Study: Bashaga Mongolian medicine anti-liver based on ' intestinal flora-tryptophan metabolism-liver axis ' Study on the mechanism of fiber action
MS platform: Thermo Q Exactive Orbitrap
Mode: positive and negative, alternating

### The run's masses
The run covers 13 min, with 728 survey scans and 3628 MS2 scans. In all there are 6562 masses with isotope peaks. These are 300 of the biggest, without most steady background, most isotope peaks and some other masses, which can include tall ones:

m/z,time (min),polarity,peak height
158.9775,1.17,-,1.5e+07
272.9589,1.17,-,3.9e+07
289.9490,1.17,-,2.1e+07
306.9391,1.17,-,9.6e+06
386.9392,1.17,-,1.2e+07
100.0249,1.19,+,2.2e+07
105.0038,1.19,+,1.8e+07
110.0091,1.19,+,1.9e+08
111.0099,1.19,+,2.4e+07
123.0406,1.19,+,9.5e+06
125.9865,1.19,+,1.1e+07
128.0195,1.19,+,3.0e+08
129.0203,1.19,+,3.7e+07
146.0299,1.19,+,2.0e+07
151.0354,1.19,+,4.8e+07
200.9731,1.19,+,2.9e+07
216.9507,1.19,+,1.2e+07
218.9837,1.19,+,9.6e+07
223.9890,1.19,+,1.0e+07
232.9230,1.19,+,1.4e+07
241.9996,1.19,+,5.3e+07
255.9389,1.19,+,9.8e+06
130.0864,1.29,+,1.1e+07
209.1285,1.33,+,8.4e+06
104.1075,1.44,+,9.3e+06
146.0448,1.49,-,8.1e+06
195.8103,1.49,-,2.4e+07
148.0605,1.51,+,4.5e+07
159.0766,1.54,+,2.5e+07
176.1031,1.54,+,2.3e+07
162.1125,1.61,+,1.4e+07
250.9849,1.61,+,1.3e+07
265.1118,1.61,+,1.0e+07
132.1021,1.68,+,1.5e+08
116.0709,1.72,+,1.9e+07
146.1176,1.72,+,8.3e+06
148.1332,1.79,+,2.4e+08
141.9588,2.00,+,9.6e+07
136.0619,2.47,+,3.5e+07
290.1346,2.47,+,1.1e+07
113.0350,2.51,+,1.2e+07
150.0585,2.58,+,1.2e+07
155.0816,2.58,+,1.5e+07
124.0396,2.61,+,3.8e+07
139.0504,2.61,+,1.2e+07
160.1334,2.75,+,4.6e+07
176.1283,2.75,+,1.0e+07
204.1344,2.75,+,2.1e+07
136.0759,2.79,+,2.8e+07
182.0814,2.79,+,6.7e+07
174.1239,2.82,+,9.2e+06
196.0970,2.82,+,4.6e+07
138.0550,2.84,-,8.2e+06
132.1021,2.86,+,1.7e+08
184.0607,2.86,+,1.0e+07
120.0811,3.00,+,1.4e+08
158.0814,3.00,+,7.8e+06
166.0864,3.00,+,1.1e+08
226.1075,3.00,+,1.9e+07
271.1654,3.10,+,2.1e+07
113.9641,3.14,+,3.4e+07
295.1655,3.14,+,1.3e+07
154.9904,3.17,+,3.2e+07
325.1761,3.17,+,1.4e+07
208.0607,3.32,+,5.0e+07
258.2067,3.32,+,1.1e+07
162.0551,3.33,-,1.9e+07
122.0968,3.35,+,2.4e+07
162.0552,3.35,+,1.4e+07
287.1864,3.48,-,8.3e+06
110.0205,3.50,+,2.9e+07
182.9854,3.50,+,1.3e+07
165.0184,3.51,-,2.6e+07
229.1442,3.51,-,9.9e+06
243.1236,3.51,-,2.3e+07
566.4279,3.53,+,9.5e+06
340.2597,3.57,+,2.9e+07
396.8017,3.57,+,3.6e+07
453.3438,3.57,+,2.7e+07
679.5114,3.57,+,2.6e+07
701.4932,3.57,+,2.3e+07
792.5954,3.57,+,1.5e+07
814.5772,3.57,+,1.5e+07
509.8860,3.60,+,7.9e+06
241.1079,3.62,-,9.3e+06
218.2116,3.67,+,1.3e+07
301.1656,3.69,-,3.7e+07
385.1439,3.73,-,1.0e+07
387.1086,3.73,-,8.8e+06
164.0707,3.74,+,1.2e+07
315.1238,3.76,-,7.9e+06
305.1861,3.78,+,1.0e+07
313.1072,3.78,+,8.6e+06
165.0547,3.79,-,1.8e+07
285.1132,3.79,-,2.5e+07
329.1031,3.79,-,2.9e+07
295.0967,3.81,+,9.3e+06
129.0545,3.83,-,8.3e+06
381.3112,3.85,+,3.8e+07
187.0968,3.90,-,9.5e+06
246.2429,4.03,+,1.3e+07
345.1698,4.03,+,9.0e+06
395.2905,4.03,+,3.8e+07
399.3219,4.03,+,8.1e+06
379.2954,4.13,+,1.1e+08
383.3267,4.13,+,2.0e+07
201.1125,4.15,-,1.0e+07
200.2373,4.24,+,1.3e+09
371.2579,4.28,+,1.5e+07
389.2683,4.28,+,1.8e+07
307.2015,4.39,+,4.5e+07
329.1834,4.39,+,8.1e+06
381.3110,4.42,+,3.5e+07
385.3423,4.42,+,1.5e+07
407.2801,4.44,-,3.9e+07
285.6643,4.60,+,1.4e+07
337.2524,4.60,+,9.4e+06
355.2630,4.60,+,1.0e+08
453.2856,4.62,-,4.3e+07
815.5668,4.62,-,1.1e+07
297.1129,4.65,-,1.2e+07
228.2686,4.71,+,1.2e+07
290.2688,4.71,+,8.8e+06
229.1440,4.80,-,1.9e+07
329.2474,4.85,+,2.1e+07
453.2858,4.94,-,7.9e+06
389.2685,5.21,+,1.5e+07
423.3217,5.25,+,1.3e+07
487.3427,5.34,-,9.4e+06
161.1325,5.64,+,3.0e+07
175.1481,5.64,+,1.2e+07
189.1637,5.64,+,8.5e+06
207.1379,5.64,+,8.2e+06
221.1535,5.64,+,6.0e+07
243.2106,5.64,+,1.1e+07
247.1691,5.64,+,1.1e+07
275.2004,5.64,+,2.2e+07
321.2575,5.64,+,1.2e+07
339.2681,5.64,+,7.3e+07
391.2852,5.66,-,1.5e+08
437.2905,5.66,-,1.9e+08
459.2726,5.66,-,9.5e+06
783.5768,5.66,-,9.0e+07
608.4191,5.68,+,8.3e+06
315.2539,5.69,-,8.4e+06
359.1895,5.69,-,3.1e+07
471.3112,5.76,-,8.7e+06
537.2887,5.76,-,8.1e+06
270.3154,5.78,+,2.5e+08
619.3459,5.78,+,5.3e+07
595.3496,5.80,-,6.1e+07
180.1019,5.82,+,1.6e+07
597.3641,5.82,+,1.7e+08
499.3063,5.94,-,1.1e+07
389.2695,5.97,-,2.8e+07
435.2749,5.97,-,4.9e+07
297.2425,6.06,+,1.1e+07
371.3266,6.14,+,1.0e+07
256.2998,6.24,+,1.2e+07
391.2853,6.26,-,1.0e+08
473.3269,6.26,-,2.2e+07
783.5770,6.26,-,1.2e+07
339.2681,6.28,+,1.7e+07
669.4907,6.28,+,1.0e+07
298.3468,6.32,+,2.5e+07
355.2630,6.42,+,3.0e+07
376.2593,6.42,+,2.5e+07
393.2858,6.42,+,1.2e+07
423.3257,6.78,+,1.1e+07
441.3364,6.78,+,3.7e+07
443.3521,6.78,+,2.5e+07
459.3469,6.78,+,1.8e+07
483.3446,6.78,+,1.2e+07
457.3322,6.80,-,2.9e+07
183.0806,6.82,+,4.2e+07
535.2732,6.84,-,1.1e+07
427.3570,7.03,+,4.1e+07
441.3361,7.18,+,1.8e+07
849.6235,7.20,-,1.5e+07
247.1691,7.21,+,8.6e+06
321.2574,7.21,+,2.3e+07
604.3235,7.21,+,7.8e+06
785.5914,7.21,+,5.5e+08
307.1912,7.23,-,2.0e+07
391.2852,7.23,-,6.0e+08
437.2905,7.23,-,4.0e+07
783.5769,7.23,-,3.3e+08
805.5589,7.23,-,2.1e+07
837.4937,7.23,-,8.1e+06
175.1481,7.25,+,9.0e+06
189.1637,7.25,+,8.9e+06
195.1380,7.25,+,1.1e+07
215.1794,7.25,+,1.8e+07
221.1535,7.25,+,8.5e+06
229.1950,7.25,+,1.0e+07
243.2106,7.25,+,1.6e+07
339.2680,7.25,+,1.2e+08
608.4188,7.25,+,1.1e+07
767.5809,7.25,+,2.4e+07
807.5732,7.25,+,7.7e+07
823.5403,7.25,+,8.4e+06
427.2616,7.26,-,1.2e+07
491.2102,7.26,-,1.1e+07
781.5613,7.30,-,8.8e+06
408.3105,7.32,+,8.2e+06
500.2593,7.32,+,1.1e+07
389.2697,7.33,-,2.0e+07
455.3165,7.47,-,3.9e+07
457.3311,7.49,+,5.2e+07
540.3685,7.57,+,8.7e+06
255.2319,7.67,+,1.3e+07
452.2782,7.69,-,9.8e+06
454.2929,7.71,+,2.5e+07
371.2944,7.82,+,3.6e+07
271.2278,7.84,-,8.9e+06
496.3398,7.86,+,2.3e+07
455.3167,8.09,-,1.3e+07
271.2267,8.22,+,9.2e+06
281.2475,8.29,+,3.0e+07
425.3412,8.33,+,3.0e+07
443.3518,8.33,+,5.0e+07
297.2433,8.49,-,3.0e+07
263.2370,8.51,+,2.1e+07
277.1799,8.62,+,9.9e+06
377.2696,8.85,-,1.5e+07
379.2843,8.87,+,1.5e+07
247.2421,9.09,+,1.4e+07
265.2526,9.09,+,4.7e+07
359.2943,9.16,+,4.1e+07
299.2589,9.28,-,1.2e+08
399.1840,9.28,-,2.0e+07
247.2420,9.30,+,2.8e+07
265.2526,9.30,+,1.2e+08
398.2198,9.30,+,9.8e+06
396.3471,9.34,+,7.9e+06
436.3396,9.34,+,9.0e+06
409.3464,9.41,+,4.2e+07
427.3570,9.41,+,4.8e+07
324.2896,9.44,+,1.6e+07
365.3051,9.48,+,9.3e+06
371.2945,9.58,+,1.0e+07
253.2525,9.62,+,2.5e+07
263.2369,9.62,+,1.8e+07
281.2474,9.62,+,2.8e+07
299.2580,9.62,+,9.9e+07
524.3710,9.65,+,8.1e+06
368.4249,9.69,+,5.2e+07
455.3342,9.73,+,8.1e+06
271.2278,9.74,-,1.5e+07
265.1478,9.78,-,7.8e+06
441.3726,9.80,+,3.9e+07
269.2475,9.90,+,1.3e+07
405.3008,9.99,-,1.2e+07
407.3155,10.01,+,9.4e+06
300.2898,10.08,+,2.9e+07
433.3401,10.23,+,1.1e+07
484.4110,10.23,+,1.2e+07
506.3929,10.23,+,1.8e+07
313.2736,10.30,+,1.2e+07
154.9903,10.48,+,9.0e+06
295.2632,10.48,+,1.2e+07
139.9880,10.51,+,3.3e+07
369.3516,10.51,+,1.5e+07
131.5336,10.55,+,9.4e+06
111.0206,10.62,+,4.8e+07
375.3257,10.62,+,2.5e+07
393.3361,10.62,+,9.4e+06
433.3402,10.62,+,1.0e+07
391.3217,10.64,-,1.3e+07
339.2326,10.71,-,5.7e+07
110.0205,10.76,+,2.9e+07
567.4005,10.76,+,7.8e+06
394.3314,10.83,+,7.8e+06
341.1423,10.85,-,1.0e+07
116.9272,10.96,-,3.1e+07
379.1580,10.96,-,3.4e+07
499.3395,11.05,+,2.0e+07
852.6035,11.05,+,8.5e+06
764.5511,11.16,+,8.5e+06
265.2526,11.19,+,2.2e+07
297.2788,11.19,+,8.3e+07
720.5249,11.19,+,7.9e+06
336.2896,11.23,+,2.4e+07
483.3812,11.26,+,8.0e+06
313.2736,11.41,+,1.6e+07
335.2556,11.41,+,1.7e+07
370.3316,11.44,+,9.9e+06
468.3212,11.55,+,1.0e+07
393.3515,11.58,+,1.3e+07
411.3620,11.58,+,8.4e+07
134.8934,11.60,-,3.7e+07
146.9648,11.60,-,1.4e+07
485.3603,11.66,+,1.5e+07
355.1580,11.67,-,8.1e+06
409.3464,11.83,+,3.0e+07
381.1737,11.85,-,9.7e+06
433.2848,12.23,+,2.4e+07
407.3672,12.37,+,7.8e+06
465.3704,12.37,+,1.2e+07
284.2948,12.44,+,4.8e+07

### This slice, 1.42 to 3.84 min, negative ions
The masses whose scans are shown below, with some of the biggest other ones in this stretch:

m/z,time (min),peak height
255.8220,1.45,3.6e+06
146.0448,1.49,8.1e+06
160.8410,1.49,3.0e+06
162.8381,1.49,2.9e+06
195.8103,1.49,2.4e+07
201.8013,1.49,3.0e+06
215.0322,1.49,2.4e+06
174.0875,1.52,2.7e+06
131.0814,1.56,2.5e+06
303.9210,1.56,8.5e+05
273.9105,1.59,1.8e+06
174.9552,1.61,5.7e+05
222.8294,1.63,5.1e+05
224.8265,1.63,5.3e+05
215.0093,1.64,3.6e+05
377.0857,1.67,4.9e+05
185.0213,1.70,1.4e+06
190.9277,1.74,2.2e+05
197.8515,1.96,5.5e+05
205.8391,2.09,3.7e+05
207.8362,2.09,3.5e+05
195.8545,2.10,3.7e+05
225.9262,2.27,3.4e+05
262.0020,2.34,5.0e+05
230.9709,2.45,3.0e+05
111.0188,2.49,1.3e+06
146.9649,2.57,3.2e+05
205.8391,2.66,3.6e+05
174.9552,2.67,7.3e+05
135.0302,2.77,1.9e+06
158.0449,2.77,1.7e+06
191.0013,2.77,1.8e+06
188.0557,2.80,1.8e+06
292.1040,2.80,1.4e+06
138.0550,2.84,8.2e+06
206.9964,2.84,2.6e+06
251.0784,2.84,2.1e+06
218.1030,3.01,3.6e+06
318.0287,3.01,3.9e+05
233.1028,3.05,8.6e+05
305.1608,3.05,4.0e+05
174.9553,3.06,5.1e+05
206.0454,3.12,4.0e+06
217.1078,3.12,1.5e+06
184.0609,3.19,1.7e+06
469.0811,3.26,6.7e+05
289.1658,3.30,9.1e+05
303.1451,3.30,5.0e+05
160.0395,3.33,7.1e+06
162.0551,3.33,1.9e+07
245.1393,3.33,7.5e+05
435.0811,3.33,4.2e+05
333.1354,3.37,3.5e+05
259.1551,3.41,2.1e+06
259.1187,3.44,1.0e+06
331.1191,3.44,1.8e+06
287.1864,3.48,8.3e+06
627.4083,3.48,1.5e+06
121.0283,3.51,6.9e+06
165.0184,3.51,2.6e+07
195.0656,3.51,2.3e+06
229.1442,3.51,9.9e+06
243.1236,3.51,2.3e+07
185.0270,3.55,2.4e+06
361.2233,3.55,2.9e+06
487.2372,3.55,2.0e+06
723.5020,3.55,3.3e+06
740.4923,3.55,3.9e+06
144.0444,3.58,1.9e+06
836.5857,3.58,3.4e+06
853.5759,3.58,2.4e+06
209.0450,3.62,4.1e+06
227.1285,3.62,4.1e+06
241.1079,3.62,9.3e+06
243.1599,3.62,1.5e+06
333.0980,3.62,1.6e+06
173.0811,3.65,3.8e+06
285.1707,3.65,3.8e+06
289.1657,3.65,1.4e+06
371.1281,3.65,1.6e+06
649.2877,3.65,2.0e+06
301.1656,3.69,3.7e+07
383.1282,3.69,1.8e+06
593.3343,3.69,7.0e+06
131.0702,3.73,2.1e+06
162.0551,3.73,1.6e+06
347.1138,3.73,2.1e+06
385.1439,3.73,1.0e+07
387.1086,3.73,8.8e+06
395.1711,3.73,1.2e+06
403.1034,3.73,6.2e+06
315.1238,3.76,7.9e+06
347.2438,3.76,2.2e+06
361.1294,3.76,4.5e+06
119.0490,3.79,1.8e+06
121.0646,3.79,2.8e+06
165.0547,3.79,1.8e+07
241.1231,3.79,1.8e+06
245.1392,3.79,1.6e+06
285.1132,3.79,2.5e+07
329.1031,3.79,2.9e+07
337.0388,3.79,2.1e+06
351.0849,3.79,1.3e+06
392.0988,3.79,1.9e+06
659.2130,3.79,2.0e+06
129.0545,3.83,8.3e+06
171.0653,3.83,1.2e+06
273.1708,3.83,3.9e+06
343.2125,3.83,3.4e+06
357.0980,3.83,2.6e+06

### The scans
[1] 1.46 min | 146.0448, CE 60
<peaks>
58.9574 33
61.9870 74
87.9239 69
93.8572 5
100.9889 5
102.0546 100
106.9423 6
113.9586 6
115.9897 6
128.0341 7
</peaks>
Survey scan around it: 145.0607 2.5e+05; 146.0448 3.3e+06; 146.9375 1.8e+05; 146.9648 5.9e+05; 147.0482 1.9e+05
Tentative composition C5H8NO4-.

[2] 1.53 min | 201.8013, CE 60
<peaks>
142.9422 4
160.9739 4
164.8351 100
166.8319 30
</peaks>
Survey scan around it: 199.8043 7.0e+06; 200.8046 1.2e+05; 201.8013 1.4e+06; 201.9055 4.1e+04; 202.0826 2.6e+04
Reads as inorganic or metal-containing ion.

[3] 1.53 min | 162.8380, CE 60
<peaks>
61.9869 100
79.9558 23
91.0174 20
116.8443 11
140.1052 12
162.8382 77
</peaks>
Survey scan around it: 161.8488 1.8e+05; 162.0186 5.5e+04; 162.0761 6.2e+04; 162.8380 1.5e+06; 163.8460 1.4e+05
Reads as inorganic or metal-containing ion.

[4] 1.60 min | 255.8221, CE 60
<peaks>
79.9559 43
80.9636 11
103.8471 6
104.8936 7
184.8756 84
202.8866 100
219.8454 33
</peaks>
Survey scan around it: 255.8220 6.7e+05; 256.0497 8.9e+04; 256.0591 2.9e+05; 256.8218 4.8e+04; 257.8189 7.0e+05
Reads as inorganic or metal-containing ion.

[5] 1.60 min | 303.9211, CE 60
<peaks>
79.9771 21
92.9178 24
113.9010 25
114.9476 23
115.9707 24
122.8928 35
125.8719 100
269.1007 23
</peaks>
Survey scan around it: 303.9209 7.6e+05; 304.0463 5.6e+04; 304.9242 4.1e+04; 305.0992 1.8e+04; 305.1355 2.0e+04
Reads as inorganic or metal-containing ion.

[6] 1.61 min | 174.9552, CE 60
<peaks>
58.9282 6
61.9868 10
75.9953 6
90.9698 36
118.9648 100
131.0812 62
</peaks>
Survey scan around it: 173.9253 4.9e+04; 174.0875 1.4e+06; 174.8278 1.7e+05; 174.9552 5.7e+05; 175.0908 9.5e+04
Reads as inorganic or metal-containing ion.

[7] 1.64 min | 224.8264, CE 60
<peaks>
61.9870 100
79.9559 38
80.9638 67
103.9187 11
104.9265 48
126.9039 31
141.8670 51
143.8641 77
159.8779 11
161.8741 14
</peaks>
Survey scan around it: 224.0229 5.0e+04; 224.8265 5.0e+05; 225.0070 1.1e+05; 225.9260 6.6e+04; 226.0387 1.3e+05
Reads as inorganic or metal-containing ion.

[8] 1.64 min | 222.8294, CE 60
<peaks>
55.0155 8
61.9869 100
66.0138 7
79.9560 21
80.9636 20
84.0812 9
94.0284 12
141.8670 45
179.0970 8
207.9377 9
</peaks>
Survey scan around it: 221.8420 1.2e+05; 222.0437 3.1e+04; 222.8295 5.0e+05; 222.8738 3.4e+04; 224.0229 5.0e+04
Reads as inorganic or metal-containing ion.

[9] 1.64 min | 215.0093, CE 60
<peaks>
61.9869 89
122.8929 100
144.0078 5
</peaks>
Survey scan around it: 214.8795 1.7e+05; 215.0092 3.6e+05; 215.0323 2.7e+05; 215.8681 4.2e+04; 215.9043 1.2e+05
Reads as inorganic or metal-containing ion. The spectrum may be mixed.

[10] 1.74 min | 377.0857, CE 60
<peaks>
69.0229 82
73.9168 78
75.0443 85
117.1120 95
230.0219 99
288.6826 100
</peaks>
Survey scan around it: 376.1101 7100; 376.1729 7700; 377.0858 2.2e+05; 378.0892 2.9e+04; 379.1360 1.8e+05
Tentative composition C12H22ClO11-. This ion alone may not settle the call.

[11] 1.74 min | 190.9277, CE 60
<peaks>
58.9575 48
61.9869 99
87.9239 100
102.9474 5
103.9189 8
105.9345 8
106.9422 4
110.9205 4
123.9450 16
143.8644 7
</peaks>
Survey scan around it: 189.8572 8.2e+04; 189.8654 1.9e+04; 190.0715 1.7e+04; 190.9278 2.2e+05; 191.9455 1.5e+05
Reads as inorganic or metal-containing ion.

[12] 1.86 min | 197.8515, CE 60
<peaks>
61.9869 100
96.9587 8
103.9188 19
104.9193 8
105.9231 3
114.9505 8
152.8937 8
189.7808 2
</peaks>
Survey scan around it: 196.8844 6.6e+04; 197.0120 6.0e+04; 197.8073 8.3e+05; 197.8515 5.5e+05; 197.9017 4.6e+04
Reads as inorganic or metal-containing ion. The spectrum may be mixed.

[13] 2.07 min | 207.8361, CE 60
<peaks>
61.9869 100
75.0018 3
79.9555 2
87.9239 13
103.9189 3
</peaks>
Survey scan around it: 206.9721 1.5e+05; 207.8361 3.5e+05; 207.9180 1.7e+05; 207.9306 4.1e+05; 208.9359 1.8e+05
Reads as inorganic or metal-containing ion. The spectrum may be mixed.

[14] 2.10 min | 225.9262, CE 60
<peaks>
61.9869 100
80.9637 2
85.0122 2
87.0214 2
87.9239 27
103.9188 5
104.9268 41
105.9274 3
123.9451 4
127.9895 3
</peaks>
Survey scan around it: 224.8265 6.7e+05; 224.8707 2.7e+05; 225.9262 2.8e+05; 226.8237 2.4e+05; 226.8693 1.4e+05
Reads as inorganic or metal-containing ion.

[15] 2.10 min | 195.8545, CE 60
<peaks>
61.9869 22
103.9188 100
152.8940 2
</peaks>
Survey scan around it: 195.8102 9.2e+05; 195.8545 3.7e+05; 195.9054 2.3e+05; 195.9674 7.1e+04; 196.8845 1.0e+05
Reads as inorganic or metal-containing ion. The spectrum may be mixed.

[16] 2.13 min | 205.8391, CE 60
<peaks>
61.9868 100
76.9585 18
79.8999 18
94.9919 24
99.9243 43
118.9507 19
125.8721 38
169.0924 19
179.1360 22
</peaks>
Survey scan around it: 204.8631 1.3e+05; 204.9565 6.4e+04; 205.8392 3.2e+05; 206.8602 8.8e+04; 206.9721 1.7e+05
Reads as inorganic or metal-containing ion.

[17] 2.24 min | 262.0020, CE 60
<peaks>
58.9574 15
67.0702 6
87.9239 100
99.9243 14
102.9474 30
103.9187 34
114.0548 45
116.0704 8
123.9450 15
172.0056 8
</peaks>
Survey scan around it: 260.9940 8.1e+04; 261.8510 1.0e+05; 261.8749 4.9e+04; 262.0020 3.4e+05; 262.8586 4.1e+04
Reads as inorganic or metal-containing ion.

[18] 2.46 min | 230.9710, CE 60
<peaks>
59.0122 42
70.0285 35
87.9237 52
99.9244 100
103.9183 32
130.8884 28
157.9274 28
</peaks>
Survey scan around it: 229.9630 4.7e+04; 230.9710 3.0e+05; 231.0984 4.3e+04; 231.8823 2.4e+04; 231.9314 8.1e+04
Reads as inorganic or metal-containing ion.

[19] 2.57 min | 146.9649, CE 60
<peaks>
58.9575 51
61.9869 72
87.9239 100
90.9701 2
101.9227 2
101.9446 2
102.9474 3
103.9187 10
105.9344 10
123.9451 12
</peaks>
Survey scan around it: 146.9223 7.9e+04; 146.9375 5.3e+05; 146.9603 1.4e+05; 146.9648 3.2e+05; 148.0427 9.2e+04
Reads as inorganic or metal-containing ion. The spectrum may be mixed.

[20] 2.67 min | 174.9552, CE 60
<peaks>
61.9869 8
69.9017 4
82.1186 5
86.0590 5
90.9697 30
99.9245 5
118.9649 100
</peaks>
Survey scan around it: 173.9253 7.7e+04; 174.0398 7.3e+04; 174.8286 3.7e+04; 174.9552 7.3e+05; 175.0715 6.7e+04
Reads as inorganic or metal-containing ion.

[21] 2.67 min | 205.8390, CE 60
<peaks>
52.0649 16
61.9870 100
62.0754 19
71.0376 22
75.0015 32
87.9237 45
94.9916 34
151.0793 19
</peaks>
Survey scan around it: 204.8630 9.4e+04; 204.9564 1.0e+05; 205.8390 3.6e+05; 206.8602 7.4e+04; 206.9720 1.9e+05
Reads as inorganic or metal-containing ion.

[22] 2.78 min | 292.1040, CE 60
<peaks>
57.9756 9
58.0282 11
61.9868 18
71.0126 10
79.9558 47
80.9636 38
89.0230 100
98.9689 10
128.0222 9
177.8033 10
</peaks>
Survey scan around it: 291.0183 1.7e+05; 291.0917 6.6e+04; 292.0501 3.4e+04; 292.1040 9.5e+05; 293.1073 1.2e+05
Tentative composition C11H18NO8-. Some main peaks are unassigned, so the spectrum may be mixed.

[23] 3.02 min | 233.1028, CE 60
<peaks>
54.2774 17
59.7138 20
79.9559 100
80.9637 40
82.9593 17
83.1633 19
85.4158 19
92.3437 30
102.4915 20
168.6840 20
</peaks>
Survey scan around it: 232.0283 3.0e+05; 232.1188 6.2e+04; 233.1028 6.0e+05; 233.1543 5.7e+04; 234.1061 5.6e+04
Tentative composition C10H17O6-. Some main peaks are unassigned, so the spectrum may be mixed.

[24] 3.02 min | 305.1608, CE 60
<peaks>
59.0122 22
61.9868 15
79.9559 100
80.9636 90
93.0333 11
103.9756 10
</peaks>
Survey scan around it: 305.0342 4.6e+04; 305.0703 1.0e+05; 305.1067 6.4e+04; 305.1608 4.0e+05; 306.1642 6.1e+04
Ion formula C14H25O7-; adduct and structure open. This ion alone may not settle the call. Some main peaks are unassigned, so the spectrum may be mixed.

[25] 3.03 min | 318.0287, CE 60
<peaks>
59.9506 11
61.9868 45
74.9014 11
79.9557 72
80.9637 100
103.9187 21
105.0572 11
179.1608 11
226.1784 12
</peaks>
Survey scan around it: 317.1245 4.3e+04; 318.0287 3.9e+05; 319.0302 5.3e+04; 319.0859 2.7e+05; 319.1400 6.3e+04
Reads as inorganic or metal-containing ion. This scan alone may not settle the call.

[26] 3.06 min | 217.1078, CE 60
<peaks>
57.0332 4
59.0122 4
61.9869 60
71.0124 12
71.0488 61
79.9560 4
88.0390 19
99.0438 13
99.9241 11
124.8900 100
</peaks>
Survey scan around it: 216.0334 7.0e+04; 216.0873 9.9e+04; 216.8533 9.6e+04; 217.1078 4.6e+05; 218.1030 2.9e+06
Reads as inorganic or metal-containing ion. This scan alone may not settle the call.

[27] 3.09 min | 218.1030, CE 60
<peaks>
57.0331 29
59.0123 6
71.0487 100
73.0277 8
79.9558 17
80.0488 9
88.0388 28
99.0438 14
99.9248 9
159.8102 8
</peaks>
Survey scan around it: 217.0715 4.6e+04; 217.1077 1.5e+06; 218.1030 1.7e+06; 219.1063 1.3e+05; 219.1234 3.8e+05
[M-H]- of C9H17NO5; best candidate, uncertain: pantothenic acid, CC(C)(CO)C(O)C(=O)NCCC(=O)O.

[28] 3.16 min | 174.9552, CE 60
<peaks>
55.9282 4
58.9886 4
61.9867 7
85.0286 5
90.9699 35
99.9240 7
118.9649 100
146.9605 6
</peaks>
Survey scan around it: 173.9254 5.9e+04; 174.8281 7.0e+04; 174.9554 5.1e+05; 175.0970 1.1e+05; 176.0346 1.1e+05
Reads as inorganic or metal-containing ion.

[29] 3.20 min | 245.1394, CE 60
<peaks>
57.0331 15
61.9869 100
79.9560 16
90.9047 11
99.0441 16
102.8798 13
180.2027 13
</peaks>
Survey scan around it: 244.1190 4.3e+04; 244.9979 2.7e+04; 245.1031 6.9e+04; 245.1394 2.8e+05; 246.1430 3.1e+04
Tentative composition C12H21O5-. Some main peaks are unassigned, so the spectrum may be mixed.

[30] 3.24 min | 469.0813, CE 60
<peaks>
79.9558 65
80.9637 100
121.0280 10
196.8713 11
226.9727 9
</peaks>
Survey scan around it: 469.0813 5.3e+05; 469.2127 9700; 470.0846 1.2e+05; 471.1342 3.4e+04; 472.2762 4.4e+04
Reads as inorganic or metal-containing ion.

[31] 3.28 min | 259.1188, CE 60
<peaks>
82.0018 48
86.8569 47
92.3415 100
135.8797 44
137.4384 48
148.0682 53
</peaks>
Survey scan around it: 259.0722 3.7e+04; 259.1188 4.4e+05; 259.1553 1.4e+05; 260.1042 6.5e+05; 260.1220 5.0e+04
Tentative composition C12H19O6-. This scan alone may not settle the call. Some main peaks are unassigned, so the spectrum may be mixed.

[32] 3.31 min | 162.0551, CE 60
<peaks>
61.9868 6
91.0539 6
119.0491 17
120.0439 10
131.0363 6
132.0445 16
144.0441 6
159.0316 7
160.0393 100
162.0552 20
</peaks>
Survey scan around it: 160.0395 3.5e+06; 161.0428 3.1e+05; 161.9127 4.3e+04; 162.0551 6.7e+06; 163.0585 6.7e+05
Mass differences fit CH2O to 132.0445, HNCO to 119.0491.

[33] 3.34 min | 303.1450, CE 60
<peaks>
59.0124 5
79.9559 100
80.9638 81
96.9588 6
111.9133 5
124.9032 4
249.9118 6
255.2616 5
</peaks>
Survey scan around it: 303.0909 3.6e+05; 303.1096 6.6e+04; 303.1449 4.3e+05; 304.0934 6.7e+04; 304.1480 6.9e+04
Tentative composition C14H23O7-. This ion alone may not settle the call. Some main peaks are unassigned, so the spectrum may be mixed. The spectrum may be mixed.

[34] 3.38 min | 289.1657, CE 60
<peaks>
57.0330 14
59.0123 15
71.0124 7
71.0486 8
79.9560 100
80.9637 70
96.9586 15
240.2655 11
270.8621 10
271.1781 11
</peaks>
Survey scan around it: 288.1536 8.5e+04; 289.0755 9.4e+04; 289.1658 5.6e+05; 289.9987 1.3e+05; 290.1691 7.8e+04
Tentative composition C14H25O6-. This scan alone may not settle the call. Some main peaks are unassigned, so the spectrum may be mixed.

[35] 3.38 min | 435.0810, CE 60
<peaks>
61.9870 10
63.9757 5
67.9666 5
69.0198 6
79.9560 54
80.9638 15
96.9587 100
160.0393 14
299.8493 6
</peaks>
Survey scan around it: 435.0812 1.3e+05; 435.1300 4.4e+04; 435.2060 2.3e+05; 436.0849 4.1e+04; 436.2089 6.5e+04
Reads as inorganic or metal-containing ion. The spectrum may be mixed.

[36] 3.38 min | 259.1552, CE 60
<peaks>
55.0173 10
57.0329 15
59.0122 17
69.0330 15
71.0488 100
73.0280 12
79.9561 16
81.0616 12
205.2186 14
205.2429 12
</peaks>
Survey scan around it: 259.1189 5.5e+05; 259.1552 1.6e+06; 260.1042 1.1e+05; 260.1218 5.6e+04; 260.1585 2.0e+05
Ion formula C13H23O5-; adduct and structure open. Some main peaks are unassigned, so the spectrum may be mixed.

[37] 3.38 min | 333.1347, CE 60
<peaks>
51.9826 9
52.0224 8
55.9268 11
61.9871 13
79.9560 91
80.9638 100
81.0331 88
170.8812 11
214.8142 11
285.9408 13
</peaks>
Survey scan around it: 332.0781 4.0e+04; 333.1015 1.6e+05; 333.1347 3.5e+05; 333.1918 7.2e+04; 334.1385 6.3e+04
Tentative composition C18H21O6-. This ion alone may not settle the call. Some main peaks are unassigned, so the spectrum may be mixed.

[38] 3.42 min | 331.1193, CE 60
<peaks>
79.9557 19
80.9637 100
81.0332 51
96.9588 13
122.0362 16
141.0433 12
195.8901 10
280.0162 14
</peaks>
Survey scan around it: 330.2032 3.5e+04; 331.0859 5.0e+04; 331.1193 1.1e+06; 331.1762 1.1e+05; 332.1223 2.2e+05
Tentative composition C18H19O6-. This ion alone may not settle the call. Some main peaks are unassigned, so the spectrum may be mixed.

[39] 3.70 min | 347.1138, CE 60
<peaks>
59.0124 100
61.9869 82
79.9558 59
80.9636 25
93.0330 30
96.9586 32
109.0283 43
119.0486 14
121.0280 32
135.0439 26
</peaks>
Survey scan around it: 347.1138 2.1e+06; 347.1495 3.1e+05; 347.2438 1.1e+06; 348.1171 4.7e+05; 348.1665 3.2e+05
Tentative composition C18H19O7-. This ion alone may not settle the call. Some main peaks are unassigned, so the spectrum may be mixed.

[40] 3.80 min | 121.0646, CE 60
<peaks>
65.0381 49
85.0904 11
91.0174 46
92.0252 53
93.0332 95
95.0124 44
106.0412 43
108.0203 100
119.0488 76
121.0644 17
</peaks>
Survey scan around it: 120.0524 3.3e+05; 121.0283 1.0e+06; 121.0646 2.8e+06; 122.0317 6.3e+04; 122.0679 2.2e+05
Mass differences fit C2H4 to 93.0332. Low-mass fragments fit 106.0412 C5H4N3-.

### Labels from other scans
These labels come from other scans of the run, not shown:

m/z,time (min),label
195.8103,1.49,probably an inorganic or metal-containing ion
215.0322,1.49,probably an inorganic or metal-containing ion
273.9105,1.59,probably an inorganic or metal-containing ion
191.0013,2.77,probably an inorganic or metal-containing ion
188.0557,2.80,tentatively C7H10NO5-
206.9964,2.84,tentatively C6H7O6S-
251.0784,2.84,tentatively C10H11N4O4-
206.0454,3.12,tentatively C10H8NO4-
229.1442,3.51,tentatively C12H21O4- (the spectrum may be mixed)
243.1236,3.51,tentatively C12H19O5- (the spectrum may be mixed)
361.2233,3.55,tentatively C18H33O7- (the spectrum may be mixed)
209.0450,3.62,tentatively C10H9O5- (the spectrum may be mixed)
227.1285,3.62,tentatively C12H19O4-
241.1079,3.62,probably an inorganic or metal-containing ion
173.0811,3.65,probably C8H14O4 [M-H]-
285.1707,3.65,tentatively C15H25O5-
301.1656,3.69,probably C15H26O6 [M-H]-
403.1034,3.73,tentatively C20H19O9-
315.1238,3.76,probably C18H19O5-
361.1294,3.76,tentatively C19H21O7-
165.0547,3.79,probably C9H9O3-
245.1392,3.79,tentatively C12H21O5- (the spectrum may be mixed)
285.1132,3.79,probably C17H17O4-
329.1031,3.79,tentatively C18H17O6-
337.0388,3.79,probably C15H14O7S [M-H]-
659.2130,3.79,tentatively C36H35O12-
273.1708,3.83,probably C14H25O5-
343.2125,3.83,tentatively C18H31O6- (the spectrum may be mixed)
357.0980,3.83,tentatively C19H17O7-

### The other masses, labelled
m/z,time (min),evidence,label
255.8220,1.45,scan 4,probably an inorganic or metal-containing ion
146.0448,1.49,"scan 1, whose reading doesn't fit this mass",no label
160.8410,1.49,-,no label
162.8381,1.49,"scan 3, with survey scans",probably an isotope peak of 160.8410
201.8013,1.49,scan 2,probably an inorganic or metal-containing ion
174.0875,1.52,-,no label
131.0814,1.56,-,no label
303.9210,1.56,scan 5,probably an inorganic or metal-containing ion
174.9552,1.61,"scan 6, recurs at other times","probably an inorganic or metal-containing ion (perhaps background, or a peak's tail)"
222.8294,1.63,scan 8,probably an inorganic or metal-containing ion
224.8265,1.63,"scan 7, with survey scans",probably an isotope peak of 222.8294
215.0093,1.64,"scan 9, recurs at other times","probably an inorganic or metal-containing ion (perhaps background, or a peak's tail)"
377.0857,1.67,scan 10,tentatively C12H22ClO11-
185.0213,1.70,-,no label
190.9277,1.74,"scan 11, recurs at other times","probably an inorganic or metal-containing ion (perhaps background, or a peak's tail)"
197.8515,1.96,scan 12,probably an inorganic or metal-containing ion
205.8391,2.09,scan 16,probably an inorganic or metal-containing ion
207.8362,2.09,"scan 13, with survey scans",probably an isotope peak of 205.8391
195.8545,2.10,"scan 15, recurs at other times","probably an inorganic or metal-containing ion (perhaps background, or a peak's tail)"
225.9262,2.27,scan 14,probably an inorganic or metal-containing ion
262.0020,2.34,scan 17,probably an inorganic or metal-containing ion
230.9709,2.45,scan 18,probably an inorganic or metal-containing ion
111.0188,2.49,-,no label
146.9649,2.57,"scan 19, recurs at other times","probably an inorganic or metal-containing ion (perhaps background, or a peak's tail)"
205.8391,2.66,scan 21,probably an inorganic or metal-containing ion
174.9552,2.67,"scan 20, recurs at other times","probably an inorganic or metal-containing ion (perhaps background, or a peak's tail)"
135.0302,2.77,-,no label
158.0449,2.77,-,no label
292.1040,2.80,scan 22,tentatively C11H18NO8- (the spectrum may be mixed)
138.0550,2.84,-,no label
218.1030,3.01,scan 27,"tentatively pantothenic acid, C9H17NO5 [M-H]-"
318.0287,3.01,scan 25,probably an inorganic or metal-containing ion
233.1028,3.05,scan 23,tentatively C10H17O6- (the spectrum may be mixed)
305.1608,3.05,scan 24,probably C14H25O7- (the spectrum may be mixed)
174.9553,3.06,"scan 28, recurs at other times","probably an inorganic or metal-containing ion (perhaps background, or a peak's tail)"
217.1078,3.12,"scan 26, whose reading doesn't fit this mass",no label
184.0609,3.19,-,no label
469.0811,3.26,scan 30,probably an inorganic or metal-containing ion
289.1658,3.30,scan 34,tentatively C14H25O6- (the spectrum may be mixed)
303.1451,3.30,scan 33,tentatively C14H23O7- (the spectrum may be mixed)
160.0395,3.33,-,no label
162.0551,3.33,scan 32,no label
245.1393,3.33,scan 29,tentatively C12H21O5- (the spectrum may be mixed)
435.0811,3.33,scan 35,probably an inorganic or metal-containing ion
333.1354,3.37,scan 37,tentatively C18H21O6- (the spectrum may be mixed)
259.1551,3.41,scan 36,probably C13H23O5- (the spectrum may be mixed)
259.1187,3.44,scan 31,tentatively C12H19O6- (the spectrum may be mixed)
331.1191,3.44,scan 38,tentatively C18H19O6- (the spectrum may be mixed)
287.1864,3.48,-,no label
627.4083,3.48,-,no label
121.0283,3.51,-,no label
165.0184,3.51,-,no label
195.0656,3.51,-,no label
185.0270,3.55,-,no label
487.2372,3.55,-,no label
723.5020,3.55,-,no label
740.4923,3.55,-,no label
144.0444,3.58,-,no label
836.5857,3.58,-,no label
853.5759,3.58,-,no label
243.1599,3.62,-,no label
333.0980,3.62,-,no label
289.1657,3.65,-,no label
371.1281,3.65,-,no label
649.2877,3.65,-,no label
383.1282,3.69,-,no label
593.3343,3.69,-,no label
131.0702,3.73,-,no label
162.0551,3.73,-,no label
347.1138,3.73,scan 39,tentatively C18H19O7- (the spectrum may be mixed)
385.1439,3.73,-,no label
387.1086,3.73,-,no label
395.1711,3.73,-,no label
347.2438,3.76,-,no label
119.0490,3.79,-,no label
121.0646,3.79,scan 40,no label
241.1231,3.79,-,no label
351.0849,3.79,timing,probably [M+Na-2H]- of the molecule that gives 329.1031 (tentatively C18H18O6)
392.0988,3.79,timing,probably [M+NO3]- of the molecule that gives 329.1031 (tentatively C18H18O6)
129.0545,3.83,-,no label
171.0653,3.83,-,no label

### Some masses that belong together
- At 3.79 min, 3 masses probably come from one molecule, C18H18O6: 329.1031 [M-H]-, 392.0988 [M+NO3]- and 351.0849 [M+Na-2H]-.